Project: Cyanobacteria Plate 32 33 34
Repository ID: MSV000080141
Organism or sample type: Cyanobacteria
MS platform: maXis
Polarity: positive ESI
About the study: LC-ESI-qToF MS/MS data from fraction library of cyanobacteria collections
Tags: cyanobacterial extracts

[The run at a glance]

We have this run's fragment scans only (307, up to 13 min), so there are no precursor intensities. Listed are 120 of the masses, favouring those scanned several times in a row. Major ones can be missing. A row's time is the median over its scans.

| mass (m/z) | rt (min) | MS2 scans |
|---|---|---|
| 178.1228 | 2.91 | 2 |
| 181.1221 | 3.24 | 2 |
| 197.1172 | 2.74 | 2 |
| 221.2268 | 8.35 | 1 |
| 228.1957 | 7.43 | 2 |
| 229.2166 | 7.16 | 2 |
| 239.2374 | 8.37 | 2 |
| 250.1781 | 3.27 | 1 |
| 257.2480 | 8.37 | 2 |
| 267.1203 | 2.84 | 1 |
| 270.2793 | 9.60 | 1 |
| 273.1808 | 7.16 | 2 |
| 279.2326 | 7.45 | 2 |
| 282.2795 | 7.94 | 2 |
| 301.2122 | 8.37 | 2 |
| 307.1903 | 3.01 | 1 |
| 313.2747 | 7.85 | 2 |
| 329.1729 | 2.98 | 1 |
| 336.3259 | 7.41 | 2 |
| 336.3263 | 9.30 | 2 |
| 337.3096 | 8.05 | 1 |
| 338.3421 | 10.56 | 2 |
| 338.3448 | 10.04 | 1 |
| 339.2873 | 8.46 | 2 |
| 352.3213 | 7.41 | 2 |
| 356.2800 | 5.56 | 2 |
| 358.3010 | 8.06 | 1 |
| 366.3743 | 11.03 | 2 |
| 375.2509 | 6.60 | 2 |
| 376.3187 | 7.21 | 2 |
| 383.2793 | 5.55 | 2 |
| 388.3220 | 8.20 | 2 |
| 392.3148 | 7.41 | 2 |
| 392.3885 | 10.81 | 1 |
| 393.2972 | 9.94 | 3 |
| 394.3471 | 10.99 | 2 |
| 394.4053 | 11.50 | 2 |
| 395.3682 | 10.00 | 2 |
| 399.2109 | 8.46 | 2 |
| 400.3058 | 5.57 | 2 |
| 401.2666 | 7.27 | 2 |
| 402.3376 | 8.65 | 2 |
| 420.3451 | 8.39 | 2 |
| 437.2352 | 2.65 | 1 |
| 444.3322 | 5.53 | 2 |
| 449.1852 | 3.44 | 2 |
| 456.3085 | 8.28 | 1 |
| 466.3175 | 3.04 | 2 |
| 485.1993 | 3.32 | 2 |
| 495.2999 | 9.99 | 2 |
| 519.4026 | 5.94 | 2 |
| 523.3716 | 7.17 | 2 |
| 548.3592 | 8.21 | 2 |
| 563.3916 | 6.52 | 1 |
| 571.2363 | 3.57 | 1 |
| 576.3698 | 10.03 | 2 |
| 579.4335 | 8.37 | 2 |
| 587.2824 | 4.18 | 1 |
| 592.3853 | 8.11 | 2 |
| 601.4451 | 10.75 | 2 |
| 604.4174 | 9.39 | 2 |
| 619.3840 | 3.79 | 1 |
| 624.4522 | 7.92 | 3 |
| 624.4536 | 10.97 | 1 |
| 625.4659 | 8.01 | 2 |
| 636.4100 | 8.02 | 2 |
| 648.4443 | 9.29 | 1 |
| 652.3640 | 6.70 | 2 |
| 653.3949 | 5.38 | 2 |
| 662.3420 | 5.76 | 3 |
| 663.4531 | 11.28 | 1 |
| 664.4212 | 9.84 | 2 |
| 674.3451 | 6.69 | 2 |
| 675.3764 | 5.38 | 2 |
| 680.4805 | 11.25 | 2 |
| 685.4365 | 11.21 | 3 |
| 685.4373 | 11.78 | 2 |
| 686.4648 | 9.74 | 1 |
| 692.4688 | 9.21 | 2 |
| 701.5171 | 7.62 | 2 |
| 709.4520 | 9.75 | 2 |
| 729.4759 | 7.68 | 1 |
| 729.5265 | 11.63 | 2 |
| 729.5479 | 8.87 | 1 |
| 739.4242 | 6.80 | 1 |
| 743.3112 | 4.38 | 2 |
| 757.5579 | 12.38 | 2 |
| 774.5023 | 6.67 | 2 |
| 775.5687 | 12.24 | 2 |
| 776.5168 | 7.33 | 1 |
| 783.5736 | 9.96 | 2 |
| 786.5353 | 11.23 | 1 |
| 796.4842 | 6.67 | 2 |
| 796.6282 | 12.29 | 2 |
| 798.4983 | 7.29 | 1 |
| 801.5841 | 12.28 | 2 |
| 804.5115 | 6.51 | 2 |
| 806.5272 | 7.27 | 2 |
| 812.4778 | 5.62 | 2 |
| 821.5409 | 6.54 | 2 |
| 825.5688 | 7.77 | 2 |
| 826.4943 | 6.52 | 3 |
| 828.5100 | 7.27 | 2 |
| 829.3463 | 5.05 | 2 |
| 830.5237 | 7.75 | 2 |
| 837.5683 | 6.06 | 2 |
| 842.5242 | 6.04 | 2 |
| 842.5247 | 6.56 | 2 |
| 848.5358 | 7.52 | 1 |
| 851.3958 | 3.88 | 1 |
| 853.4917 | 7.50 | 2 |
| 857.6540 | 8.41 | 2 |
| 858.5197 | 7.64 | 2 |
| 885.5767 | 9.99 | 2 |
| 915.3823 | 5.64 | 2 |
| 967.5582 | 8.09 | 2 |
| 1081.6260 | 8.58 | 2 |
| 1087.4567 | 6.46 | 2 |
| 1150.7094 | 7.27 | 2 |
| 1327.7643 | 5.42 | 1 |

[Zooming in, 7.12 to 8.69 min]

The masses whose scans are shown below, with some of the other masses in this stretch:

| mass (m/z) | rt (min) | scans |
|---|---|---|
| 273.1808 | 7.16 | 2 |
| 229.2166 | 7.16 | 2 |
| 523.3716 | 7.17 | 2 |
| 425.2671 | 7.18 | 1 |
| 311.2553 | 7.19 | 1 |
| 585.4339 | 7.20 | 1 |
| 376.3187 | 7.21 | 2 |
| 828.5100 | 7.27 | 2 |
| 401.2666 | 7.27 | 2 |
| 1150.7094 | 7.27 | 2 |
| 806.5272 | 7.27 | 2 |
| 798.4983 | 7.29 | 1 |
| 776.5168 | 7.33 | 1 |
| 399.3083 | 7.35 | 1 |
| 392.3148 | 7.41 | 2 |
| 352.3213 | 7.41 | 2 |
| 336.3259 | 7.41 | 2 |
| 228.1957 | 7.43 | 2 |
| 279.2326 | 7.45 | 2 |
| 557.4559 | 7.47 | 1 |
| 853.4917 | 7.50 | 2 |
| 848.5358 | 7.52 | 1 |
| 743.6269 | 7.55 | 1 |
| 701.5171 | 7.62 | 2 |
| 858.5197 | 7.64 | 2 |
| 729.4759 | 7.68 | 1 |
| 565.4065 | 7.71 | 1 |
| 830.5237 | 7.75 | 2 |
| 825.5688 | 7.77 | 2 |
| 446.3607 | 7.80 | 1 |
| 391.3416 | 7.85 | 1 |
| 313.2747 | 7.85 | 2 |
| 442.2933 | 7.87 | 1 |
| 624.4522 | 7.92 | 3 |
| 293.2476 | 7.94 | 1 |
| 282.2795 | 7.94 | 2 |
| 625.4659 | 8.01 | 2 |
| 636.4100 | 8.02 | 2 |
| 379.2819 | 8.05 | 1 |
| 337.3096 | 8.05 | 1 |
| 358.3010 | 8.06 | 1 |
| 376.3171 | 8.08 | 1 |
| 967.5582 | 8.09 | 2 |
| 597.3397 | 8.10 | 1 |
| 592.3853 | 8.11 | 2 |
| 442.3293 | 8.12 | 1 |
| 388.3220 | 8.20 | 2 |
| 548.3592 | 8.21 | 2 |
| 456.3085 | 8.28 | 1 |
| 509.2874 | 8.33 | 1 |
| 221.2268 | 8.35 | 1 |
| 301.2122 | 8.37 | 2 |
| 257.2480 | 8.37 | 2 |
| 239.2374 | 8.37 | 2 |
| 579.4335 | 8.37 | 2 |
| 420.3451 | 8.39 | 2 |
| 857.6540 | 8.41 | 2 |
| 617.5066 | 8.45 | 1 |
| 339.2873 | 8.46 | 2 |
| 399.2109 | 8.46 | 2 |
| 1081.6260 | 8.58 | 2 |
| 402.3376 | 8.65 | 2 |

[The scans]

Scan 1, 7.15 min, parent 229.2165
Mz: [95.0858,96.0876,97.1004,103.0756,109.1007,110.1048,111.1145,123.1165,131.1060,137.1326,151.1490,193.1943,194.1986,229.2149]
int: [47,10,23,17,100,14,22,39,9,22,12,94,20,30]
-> Ion C14H29O2+, likely [M+H]+ of C14H28O2; structure open. Confidence 0.97.
Peak formulas, by exact mass:
- 229.2149 C14H29O2+ precursor
- 193.1943 C14H25+ (2 H2O lost)
- 151.1490 C11H19+
- 131.1060 C7H15O2+ (C7H14 lost)
- 123.1165 C9H15+
- 109.1007 C8H13+
- 103.0756 C5H11O2+
- 97.1004 C7H13+
- 95.0858 C7H11+

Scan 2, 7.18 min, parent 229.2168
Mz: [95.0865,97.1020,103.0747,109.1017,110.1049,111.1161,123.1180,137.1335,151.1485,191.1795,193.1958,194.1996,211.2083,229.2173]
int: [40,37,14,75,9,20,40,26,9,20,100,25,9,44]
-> The ion is C14H29O2+. Confidence 1.00.
Peak formulas, by exact mass:
- 229.2173 C14H29O2+ precursor
- 193.1958 C14H25+ (2 H2O lost)
- 151.1485 C11H19+
- 111.1161 C8H15+
- 109.1017 C8H13+
- 103.0747 C5H11O2+
- 97.1020 C7H13+
- 95.0865 C7H11+

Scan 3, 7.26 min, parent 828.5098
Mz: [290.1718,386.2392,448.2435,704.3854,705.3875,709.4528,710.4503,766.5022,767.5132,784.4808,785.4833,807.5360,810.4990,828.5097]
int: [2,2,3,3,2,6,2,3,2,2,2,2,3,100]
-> Ion C42H71N5NaO10+, likely [M+Na]+ of C42H71N5O10; structure open. Confidence 0.81. Class: Peptidomimetics. Another ion of the same compound would help confirm this.
Peak formulas, by exact mass:
- 828.5097 C42H71N5NaO10+ precursor
- 810.4990 C42H69N5NaO9+ (H2O lost)
- 785.4833 C41H68N3NaO10+•

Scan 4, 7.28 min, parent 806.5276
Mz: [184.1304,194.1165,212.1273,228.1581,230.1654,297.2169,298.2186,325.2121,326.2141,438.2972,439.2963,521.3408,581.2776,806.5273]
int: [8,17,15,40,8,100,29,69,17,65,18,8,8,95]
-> Comes out with scan 3, and together they fit one molecule, C42H71N5O10, as [M+Na]+ there and [M+H]+ here. That would make the ion C42H72N5O10+.
Peak formulas, by exact mass:
- 806.5273 C42H72N5O10+ precursor
- 581.2776 C27H41N4O10+
- 521.3408 C25H49N2O9+
- 325.2121 C17H29N2O4+
- 297.2169 C16H29N2O3+
- 212.1273 C11H18NO3+
- 194.1165 C11H16NO2+

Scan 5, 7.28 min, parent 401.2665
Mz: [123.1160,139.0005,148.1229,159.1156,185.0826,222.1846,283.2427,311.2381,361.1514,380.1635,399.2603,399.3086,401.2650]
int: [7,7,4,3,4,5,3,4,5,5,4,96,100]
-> The ion is C23H38NaO4+. Another ion of the same compound would help confirm this.

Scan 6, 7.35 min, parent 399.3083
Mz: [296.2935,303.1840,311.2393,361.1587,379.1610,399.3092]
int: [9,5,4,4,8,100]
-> Best ion formula, uncertain: C21H44NaO5+. Another ion of the same compound would help confirm this.

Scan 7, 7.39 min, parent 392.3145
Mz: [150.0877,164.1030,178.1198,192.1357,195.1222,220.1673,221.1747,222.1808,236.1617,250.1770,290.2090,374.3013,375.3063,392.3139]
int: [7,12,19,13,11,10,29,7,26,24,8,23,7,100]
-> Best ion formula, uncertain: C24H42NO3+. This scan alone may not settle the call. Some main peaks are unassigned, so the spectrum may be mixed.

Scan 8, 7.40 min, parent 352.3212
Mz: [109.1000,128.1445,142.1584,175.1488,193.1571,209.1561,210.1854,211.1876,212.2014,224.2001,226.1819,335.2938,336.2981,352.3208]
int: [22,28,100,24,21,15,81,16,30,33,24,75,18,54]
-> Ion C22H42NO2+, likely [M+H]+ of C22H41NO2; structure open. Confidence 0.75.
Peak formulas, by exact mass:
- 352.3208 C22H42NO2+ precursor
- 335.2938 C22H39O2+ (NH3 lost)
- 224.2001 C14H26NO+
- 212.2014 C13H26NO+
- 210.1854 C13H24NO+
- 175.1488 C13H19+
- 142.1584 C9H20N+
- 109.1000 C8H13+

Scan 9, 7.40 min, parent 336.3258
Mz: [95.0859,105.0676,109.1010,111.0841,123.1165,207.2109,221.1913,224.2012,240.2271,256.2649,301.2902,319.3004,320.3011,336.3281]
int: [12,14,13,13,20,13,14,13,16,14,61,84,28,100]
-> A weak lead: FA 22:2 amide, C22H41NO, [M+H]+. Confidence 0.74.
Peak formulas, by exact mass:
- 336.3281 C22H42NO+ precursor
- 319.3004 C22H39O+ (NH3 lost)
- 301.2902 C22H37+ (H2O + NH3 lost)
- 256.2649 C16H34NO+ (C6H8 lost)
- 224.2012 C14H26NO+
- 221.1913 C15H25O+
- 207.2109 C15H27+
- 123.1165 C9H15+
- 109.1010 C8H13+
- 95.0859 C7H11+

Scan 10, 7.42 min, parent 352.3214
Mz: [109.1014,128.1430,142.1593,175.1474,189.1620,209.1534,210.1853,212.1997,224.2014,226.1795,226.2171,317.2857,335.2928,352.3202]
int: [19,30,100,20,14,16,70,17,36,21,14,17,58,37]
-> Ion C22H42NO2+, likely [M+H]+ of C22H41NO2; structure open. Confidence 0.75.
Peak formulas, by exact mass:
- 352.3202 C22H42NO2+ precursor
- 335.2928 C22H39O2+ (NH3 lost)
- 317.2857 C22H37O+ (H2O + NH3 lost)
- 226.2171 C14H28NO+
- 226.1795 C13H24NO2+
- 224.2014 C14H26NO+
- 212.1997 C13H26NO+
- 210.1853 C13H24NO+
- 209.1534 C13H21O2+
- 175.1474 C13H19+
- 142.1593 C9H20N+
- 128.1430 C8H18N+
- 109.1014 C8H13+

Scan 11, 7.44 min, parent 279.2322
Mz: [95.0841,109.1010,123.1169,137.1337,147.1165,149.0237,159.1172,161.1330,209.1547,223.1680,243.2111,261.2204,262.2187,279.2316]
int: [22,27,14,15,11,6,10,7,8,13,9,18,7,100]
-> The ion is C18H31O2+. Confidence 1.00.
Peak formulas, by exact mass:
- 279.2316 C18H31O2+ precursor
- 261.2204 C18H29O+ (H2O lost)
- 243.2111 C18H27+ (2 H2O lost)
- 223.1680 C14H23O2+ (C4H8 lost)
- 209.1547 C13H21O2+ (C5H10 lost)
- 161.1330 C12H17+
- 147.1165 C11H15+
- 123.1169 C9H15+
- 109.1010 C8H13+

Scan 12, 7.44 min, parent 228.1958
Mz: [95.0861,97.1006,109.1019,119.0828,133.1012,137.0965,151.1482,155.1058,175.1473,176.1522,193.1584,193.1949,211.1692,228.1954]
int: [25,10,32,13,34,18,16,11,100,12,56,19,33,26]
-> The ion is C13H26NO2+. Confidence 1.00. Class: Fatty Acyls.
Peak formulas, by exact mass:
- 228.1954 C13H26NO2+ precursor
- 211.1692 C13H23O2+ (NH3 lost)
- 193.1584 C13H21O+ (H2O + NH3 lost)
- 175.1473 C13H19+ (2 H2O + NH3 lost)
- 155.1058 C9H15O2+ (C4H11N lost)
- 151.1482 C11H19+ (C2H7NO2 lost)
- 133.1012 C10H13+
- 109.1019 C8H13+
- 97.1006 C7H13+
- 95.0861 C7H11+

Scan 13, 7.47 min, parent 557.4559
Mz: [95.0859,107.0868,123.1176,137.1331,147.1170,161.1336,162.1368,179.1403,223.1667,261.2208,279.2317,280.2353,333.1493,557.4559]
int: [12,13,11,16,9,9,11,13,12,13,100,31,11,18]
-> Best ion formula, uncertain: C36H61O4+. Another ion of the same compound would help confirm this. Confidence 0.53.
Peak formulas, by exact mass:
- 557.4559 C36H61O4+ precursor
- 279.2317 C18H31O2+
- 261.2208 C18H29O+
- 147.1170 C11H15+
- 137.1331 C10H17+
- 123.1176 C9H15+
- 95.0859 C7H11+

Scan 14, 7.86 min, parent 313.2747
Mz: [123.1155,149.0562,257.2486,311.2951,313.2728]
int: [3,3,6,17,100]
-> Best ion formula, uncertain: C19H37O3+. This scan alone may not settle the call.

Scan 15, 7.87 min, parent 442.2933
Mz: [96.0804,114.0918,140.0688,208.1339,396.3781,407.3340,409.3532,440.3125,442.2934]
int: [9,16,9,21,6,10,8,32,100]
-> Fragments with one fitting formula: 114.0918 C6H12NO+, 96.0804 C6H10N+. Formula: undetermined. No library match.

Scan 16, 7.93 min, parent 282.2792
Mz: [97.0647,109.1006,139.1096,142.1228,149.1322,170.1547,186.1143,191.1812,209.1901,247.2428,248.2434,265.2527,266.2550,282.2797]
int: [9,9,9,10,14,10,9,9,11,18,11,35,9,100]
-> Likely the lipid FA 18:1 amide (C18H35NO, [M+H]+). Confidence 0.74.
Peak formulas, by exact mass:
- 282.2797 C18H36NO+ precursor
- 265.2527 C18H33O+ (NH3 lost)
- 247.2428 C18H31+ (H2O + NH3 lost)
- 209.1901 C14H25O+ (C4H11N lost)
- 170.1547 C10H20NO+
- 149.1322 C11H17+
- 142.1228 C8H16NO+
- 109.1006 C8H13+
- 97.0647 C6H9O+

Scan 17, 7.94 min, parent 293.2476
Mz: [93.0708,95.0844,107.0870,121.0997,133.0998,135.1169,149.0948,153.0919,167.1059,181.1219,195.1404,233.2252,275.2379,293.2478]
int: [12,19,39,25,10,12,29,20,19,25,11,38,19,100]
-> Neutral losses: H2O to 275.2379, C2H4O2 to 233.2252. Fragments with one fitting formula: 153.0919 C9H13O2+, 135.1169 C10H15+, 93.0708 C7H9+. Formula: undetermined. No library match.

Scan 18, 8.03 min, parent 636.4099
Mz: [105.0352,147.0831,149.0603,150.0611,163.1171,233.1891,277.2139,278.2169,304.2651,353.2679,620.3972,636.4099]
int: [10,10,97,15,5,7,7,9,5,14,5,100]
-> Ion C35H58NO9+, likely [M+NH4]+ of C35H54O9; structure open. Confidence 0.87. Class: Benzene and substituted derivatives.
Peak formulas, by exact mass:
- 636.4099 C35H58NO9+ precursor
- 353.2679 C21H37O4+
- 304.2651 C20H34NO+
- 233.1891 C16H25O+
- 149.0603 C9H9O2+
Possible structures for C35H54O9 [M+NH4]+ (probability):
- CC(C)(C)CC(C)(C)c1ccc(OCCOCCOCCOCCOCCOCCOCCOC(=O)c2ccccc2)cc1 (in silico), p=17%
- CCCCCCCCc1ccc(OCCOCCOCCOCCOCCOCCOCCOC(=O)c2ccccc2)cc1, p=4%
- other, p=79%

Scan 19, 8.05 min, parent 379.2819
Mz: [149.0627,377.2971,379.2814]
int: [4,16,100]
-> The ion is C21H40NaO4+. Another ion of the same compound would help confirm this.

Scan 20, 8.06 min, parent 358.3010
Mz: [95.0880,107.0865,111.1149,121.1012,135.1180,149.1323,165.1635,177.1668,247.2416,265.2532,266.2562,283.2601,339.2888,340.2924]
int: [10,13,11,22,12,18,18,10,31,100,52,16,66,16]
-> Fragments with one fitting formula: 149.1323 C11H17+, 121.1012 C9H13+, 107.0865 C8H11+. Formula: undetermined. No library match.

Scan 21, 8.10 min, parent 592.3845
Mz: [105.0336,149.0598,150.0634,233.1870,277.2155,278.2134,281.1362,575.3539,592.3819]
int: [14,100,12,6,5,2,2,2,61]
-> Ion C33H54NO8+, likely [M+NH4]+ of C33H50O8; structure open. Confidence 0.98. Class: Benzene and substituted derivatives.
Peak formulas, by exact mass:
- 592.3819 C33H54NO8+ precursor
- 277.2155 C18H29O2+
- 149.0598 C9H9O2+
- 105.0336 C7H5O+
Possible structures for C33H50O8 [M+NH4]+ (probability):
- CCCCCCCCc1ccc(OCCOCCOCCOCCOCCOCCOC(=O)c2ccccc2)cc1, p=16%
- CC(C)(C)CC(C)(C)c1ccc(OCCOCCOCCOCCOCCOCCOC(=O)c2ccccc2)cc1 (in silico), p=15%
- other, p=69%

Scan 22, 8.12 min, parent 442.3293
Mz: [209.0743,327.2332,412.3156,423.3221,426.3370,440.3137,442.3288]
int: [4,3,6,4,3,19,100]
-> Ranked ion formulas (unconfirmed): C21H49NO6P+ 0.31. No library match.

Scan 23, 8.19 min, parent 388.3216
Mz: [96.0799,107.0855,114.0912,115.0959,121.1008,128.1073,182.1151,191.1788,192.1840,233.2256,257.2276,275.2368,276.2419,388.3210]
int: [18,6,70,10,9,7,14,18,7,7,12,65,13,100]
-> Best ion formula, uncertain: C25H42NO2+. Confidence 0.90.
Peak formulas, by exact mass:
- 388.3210 C25H42NO2+ precursor
- 275.2368 C19H31O+
- 257.2276 C19H29+
- 233.2256 C17H29+
- 191.1788 C14H23+
- 128.1073 C7H14NO+
- 121.1008 C9H13+
- 114.0912 C6H12NO+
- 107.0855 C8H11+
- 96.0799 C6H10N+

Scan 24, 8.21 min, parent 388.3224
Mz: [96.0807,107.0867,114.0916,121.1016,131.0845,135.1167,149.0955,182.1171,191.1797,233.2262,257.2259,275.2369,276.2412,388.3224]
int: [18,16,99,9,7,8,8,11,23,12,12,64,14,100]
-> Best ion formula, uncertain: C25H42NO2+. Confidence 0.90.
Peak formulas, by exact mass:
- 388.3224 C25H42NO2+ precursor
- 275.2369 C19H31O+
- 257.2259 C19H29+
- 233.2262 C17H29+
- 191.1797 C14H23+
- 182.1171 C10H16NO2+
- 149.0955 C10H13O+
- 135.1167 C10H15+
- 131.0845 C10H11+
- 121.1016 C9H13+
- 114.0916 C6H12NO+
- 96.0807 C6H10N+

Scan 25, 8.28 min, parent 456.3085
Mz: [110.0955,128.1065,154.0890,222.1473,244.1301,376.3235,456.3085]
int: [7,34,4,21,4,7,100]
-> Best ion formula, uncertain: C26H43NNaO4+. Another ion of the same compound would help confirm this. Confidence 0.83.
Peak formulas, by exact mass:
- 456.3085 C26H43NNaO4+ precursor
- 244.1301 C13H19NNaO2+
- 128.1065 C7H14NO+
- 110.0955 C7H12N+

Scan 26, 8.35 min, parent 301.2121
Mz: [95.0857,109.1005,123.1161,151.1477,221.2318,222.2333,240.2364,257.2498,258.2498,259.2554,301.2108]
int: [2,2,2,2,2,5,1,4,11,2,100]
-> Fragments with one fitting formula: 151.1477 C11H19+, 123.1161 C9H15+, 109.1005 C8H13+, 95.0857 C7H11+. Formula: undetermined. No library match.

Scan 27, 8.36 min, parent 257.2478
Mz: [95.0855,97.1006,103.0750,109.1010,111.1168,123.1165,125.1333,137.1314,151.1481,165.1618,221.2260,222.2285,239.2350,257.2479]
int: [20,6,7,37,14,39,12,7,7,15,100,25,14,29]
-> The ion is C16H33O2+. Confidence 1.00.
Peak formulas, by exact mass:
- 257.2479 C16H33O2+ precursor
- 221.2260 C16H29+ (2 H2O lost)
- 137.1314 C10H17+
- 125.1333 C9H17+
- 123.1165 C9H15+
- 111.1168 C8H15+
- 109.1010 C8H13+
- 103.0750 C5H11O2+
- 97.1006 C7H13+
- 95.0855 C7H11+

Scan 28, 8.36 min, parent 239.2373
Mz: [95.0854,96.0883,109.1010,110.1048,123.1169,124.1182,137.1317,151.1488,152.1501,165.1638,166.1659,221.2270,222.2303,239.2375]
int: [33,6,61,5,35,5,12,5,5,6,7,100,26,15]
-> Ion C16H31O+, likely [M+H]+ of C16H30O; structure open. Confidence 0.84.
Peak formulas, by exact mass:
- 239.2375 C16H31O+ precursor
- 221.2270 C16H29+ (H2O lost)
- 165.1638 C12H21+ (C4H10O lost)
- 151.1488 C11H19+ (C5H12O lost)
- 137.1317 C10H17+
- 123.1169 C9H15+
- 109.1010 C8H13+
- 95.0854 C7H11+

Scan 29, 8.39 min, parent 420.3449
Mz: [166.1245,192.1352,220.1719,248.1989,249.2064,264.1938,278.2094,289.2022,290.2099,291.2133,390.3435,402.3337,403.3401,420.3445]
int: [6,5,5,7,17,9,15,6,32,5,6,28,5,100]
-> Neutral losses: H2O to 402.3337. Ranked ion formulas (unconfirmed): C21H46N3O5+ 0.44; C24H47NNaO3+ 0.10. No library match.

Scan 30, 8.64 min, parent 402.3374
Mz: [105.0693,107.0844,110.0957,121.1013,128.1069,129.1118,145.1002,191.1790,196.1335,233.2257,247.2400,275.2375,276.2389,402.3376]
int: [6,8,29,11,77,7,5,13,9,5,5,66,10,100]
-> Best ion formula, uncertain: C26H44NO2+. Confidence 0.82.
Peak formulas, by exact mass:
- 402.3376 C26H44NO2+ precursor
- 275.2375 C19H31O+
- 233.2257 C17H29+
- 196.1335 C11H18NO2+
- 191.1790 C14H23+
- 145.1002 C11H13+
- 128.1069 C7H14NO+
- 121.1013 C9H13+
- 110.0957 C7H12N+
- 107.0844 C8H11+
- 105.0693 C8H9+

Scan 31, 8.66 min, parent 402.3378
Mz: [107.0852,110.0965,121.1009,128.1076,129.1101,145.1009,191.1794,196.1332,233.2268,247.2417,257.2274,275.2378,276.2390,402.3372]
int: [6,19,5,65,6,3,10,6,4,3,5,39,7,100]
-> Best ion formula, uncertain: C26H44NO2+. Confidence 0.82.
Peak formulas, by exact mass:
- 402.3372 C26H44NO2+ precursor
- 275.2378 C19H31O+
- 257.2274 C19H29+
- 247.2417 C18H31+
- 233.2268 C17H29+
- 196.1332 C11H18NO2+
- 191.1794 C14H23+
- 145.1009 C11H13+
- 128.1076 C7H14NO+
- 121.1009 C9H13+
- 110.0965 C7H12N+
- 107.0852 C8H11+

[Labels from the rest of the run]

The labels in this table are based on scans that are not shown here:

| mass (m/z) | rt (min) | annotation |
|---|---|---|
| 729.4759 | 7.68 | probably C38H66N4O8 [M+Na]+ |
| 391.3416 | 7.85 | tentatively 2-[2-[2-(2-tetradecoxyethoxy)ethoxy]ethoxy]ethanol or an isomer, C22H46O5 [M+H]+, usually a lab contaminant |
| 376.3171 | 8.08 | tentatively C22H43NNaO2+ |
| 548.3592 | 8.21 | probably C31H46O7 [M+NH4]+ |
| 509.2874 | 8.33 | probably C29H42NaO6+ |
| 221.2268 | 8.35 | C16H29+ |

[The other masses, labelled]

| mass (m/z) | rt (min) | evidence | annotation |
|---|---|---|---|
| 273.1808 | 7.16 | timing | probably [M+2Na-H]+ of the molecule that gives 229.2166 (C14H28O2) |
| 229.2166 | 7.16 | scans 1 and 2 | probably C14H28O2 [M+H]+ |
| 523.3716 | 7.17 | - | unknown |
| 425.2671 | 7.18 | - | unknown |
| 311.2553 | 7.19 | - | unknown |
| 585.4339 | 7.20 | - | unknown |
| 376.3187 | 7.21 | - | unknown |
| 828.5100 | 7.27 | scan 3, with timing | probably [M+Na]+ of the molecule that gives 806.5272 (C42H71N5O10) |
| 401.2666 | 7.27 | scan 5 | probably C23H38NaO4+ |
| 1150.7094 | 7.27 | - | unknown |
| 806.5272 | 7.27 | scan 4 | probably C42H71N5O10 [M+H]+ |
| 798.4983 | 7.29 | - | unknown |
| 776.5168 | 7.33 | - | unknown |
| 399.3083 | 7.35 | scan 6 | tentatively C21H44NaO5+ |
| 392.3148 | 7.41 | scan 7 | tentatively C24H42NO3+ (the spectrum may be mixed) |
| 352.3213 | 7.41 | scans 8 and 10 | probably C22H41NO2 [M+H]+ |
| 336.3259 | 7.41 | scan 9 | tentatively FA 22:2 amide, C22H41NO [M+H]+, usually a lab contaminant |
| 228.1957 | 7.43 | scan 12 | C13H26NO2+ |
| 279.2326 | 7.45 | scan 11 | C18H31O2+ |
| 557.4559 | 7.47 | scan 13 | tentatively C36H61O4+ |
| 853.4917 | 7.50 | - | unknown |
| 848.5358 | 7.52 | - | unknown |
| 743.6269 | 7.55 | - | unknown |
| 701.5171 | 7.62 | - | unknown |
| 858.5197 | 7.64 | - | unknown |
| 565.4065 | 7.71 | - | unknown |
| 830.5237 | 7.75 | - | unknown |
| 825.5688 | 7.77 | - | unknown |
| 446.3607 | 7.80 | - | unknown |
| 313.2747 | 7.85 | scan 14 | tentatively C19H37O3+ |
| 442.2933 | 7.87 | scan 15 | unknown |
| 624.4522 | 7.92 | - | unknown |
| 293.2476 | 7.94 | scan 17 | unknown |
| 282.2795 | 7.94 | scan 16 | likely FA 18:1 amide, C18H35NO [M+H]+, usually a lab contaminant |
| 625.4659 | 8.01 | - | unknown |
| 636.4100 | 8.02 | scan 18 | probably C35H54O9 [M+NH4]+ |
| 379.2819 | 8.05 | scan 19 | probably C21H40NaO4+ |
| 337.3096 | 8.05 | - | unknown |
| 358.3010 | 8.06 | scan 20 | unknown |
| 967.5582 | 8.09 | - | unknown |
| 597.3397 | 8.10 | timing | probably [M+Na]+ of the molecule that gives 592.3853 (C33H50O8) |
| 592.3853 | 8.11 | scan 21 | probably C33H50O8 [M+NH4]+ |
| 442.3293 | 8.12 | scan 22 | unknown |
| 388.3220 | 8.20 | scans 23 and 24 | tentatively C25H42NO2+ |
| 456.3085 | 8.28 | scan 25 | tentatively C26H43NNaO4+ |
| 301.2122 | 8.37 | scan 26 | unknown |
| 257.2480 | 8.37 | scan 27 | C16H33O2+ |
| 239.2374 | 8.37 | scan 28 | probably C16H30O [M+H]+ |
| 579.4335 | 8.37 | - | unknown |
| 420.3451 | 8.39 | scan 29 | unknown |
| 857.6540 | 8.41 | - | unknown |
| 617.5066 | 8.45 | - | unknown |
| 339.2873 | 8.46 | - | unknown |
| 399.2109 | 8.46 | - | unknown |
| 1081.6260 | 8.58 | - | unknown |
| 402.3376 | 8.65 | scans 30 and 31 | tentatively C26H44NO2+ |

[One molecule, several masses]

- At 7.16 min, 2 masses probably come from one molecule, C14H28O2: 229.2166 [M+H]+ and 273.1808 [M+2Na-H]+.
- At 7.27 min, 2 masses probably come from one molecule, C42H71N5O10: 806.5272 [M+H]+ and 828.5100 [M+Na]+.
- At 8.11 min, 2 masses probably come from one molecule, C33H50O8: 592.3853 [M+NH4]+ and 597.3397 [M+Na]+.